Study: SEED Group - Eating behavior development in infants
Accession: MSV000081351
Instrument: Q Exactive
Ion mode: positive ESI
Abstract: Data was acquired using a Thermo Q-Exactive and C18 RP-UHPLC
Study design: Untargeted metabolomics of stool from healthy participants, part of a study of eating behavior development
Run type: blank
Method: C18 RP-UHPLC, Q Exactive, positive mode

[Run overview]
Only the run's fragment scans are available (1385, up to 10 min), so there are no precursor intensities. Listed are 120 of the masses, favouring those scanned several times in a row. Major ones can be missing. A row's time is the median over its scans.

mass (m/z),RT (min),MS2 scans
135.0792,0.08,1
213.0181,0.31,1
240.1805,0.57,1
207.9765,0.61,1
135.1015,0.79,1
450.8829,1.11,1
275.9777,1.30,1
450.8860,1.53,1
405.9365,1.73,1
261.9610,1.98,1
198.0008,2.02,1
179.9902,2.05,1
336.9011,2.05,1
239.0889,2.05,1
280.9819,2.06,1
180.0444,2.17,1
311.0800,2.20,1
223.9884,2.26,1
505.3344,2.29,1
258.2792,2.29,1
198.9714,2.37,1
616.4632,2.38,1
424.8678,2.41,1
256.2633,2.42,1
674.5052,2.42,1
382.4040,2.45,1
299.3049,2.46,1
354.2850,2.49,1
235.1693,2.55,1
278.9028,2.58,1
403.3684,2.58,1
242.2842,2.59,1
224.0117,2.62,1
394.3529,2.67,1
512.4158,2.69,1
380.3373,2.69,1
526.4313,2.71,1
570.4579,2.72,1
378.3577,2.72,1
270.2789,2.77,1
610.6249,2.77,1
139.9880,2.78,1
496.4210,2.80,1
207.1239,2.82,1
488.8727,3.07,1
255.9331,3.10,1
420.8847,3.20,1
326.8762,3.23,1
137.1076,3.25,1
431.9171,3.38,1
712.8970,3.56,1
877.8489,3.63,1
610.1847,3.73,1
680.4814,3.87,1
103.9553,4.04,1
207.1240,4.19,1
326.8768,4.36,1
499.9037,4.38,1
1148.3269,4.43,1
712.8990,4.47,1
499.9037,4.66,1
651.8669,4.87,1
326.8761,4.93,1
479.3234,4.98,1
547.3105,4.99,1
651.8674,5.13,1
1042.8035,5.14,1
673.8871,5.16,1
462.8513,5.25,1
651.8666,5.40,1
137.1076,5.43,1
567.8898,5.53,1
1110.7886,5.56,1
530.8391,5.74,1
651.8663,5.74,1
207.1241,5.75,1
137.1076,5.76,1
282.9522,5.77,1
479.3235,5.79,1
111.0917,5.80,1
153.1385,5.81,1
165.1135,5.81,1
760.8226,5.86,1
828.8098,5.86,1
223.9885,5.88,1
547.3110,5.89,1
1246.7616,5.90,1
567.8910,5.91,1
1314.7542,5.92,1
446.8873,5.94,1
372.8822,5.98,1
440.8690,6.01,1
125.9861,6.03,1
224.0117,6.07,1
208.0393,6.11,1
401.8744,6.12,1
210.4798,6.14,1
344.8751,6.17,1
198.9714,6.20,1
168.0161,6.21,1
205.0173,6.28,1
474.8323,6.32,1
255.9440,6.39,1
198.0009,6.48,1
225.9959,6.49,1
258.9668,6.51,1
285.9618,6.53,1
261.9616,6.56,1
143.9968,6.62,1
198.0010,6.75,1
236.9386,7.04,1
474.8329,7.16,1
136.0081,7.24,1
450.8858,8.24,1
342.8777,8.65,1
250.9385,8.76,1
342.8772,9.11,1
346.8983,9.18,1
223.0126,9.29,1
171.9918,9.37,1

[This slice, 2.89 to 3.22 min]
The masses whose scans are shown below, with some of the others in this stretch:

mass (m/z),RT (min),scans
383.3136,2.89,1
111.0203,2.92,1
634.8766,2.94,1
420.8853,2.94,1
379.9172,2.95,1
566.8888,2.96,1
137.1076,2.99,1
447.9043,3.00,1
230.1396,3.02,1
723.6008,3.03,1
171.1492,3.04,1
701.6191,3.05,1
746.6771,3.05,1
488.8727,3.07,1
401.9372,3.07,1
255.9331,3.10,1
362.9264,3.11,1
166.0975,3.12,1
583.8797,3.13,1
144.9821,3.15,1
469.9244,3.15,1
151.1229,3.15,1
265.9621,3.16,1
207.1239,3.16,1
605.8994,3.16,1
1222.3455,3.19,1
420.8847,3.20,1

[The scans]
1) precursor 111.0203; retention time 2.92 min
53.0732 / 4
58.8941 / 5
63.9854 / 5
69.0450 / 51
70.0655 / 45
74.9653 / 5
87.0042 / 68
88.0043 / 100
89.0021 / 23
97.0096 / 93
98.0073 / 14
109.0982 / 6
No formula scored well. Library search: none.

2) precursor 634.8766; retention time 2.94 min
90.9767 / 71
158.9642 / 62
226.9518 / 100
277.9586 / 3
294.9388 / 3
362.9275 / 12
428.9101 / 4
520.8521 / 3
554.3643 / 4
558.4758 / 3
Likely salt cluster ion.

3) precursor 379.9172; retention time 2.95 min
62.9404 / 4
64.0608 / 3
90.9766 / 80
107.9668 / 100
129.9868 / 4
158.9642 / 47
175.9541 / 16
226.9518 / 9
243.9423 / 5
Likely inorganic or metal-containing ion.

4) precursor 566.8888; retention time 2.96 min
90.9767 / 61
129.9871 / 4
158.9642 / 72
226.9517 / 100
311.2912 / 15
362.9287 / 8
Likely salt cluster ion.

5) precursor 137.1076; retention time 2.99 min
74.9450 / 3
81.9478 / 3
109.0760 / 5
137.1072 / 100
Ion formula probably C8H13N2+.

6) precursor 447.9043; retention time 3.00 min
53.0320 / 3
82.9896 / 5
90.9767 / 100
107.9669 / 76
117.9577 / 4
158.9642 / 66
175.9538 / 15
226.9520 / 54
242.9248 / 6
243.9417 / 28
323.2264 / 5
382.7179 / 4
Likely inorganic or metal-containing ion.

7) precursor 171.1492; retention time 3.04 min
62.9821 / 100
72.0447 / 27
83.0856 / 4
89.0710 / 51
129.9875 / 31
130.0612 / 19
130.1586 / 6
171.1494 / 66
Ion C9H19N2O+, likely [M+H]+ of C9H18N2O; structure open. Much of the strong signal is not assigned to this ion.

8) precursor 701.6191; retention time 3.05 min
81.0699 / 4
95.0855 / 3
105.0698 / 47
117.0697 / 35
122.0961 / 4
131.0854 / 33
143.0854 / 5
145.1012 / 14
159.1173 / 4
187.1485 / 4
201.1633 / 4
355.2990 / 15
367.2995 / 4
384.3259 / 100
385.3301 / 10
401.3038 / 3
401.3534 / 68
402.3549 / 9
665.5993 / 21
Ion formula probably C44H81N2O4+. Class: Fatty Acyls.
Possible structures for C44H80N2O4 [M+H]+ (probability):
0.33 CCCCCCC(O)CCCCCCCCCCC(=O)NCc1cccc(CNC(=O)CCCCCCCCCCC(O)CCCCCC)c1
0.67 other
Peak formulas, by exact mass:
665.5993 C44H77N2O2+ (loss of 2 H2O)
401.3534 C26H45N2O+
384.3259 C26H42NO+
355.2990 C25H39O+
145.1012 C11H13+
143.0854 C11H11+
131.0854 C10H11+
117.0697 C9H9+
105.0698 C8H9+

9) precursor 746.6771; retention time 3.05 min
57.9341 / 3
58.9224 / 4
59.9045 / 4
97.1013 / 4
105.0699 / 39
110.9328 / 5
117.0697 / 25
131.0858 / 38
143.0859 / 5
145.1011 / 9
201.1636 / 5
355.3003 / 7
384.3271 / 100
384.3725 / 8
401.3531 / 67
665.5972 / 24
Formula candidates: C44H93NO5P+ 0.31; C46H88N3O4+ 0.10. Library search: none.

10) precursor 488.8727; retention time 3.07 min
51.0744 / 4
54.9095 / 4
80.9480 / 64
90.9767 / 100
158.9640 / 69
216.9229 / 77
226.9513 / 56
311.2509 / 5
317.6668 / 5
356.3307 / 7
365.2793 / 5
Likely inorganic or metal-containing ion.

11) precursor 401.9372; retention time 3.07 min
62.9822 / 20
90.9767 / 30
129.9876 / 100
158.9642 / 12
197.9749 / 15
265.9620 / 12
Likely inorganic or metal-containing ion.

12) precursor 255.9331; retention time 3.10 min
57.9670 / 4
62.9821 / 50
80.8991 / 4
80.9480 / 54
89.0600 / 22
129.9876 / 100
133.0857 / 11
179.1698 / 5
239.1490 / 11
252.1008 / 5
Likely inorganic or metal-containing ion.

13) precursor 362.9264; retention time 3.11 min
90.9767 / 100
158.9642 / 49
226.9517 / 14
Likely salt cluster ion.

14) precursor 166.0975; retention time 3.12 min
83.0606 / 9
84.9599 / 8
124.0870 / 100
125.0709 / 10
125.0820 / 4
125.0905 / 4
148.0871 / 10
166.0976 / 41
Ion C8H12N3O+, likely [M+H]+ of C8H11N3O; structure open.
Possible structures for C8H11N3O [M+H]+ (probability):
0.09 N-(2,5-dimethylpyrimidin-4-yl)acetamide, CC(=O)Nc1nc(C)ncc1C (in silico)
0.04 CC(=O)Nc1cnc(C)nc1C (in silico)
0.04 CC(=O)Nc1nc(C)cnc1C (in silico)
0.83 other
Peak formulas, by exact mass:
166.0976 precursor
148.0871 C8H10N3+ (loss of H2O)
125.0709 C6H9N2O+ (loss of C2H3N)
124.0870 C6H10N3+ (loss of C2H2O)
83.0606 C4H7N2+ (loss of C4H5NO)

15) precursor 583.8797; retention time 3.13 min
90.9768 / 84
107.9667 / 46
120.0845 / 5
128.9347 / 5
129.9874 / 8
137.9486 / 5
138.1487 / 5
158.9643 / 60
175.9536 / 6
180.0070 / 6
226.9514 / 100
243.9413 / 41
Likely inorganic or metal-containing ion.

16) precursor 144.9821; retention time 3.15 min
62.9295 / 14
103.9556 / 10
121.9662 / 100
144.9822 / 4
Likely inorganic or metal-containing ion.

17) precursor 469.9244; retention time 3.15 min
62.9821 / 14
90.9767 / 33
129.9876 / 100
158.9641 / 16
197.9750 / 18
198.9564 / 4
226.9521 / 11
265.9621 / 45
Likely inorganic or metal-containing ion.

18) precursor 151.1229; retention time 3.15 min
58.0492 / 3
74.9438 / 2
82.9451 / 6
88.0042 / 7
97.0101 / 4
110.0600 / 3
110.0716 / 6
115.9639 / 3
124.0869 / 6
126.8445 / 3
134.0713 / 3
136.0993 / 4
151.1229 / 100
Ion formula probably C9H15N2+.

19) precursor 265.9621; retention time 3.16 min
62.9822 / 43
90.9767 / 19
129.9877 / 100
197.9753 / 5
Likely inorganic or metal-containing ion.

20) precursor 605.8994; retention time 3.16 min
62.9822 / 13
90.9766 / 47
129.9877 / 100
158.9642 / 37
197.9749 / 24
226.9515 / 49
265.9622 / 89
Likely inorganic or metal-containing ion.

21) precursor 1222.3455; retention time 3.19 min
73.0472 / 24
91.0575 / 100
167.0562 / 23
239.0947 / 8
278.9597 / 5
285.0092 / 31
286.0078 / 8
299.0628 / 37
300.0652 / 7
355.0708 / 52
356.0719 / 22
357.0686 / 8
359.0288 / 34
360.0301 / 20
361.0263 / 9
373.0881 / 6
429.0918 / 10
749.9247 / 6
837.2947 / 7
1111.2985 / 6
Likely siloxane background ion.

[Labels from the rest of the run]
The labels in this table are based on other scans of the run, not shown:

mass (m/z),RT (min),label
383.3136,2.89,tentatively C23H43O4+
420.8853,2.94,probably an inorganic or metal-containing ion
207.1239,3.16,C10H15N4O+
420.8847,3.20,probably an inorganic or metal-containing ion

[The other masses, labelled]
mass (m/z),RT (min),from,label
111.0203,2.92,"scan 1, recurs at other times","unknown (perhaps background, or a peak's tail)"
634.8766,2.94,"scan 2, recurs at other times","probably a salt cluster ion (perhaps background, or a peak's tail)"
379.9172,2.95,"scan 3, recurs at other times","probably an inorganic or metal-containing ion (perhaps background, or a peak's tail)"
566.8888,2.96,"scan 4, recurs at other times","probably a salt cluster ion (perhaps background, or a peak's tail)"
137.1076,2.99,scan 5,tentatively C8H13N2+
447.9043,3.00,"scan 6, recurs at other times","probably an inorganic or metal-containing ion (perhaps background, or a peak's tail)"
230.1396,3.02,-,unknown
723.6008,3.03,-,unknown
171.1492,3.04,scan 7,probably C9H18N2O [M+H]+ (the spectrum may be mixed)
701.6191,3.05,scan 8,tentatively C44H81N2O4+
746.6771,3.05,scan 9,unknown
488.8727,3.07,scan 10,probably an inorganic or metal-containing ion
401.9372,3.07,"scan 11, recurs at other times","probably an inorganic or metal-containing ion (perhaps background, or a peak's tail)"
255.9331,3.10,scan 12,probably an inorganic or metal-containing ion
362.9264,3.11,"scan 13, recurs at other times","probably a salt cluster ion (perhaps background, or a peak's tail)"
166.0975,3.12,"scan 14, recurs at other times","probably C8H11N3O [M+H]+ (perhaps background, or a peak's tail)"
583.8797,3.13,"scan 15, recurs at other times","probably an inorganic or metal-containing ion (perhaps background, or a peak's tail)"
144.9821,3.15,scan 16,probably an inorganic or metal-containing ion
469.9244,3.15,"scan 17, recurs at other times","probably an inorganic or metal-containing ion (perhaps background, or a peak's tail)"
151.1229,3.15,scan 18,tentatively C9H15N2+
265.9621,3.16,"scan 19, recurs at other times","probably an inorganic or metal-containing ion (perhaps background, or a peak's tail)"
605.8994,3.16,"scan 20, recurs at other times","probably an inorganic or metal-containing ion (perhaps background, or a peak's tail)"
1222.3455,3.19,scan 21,probably a siloxane background ion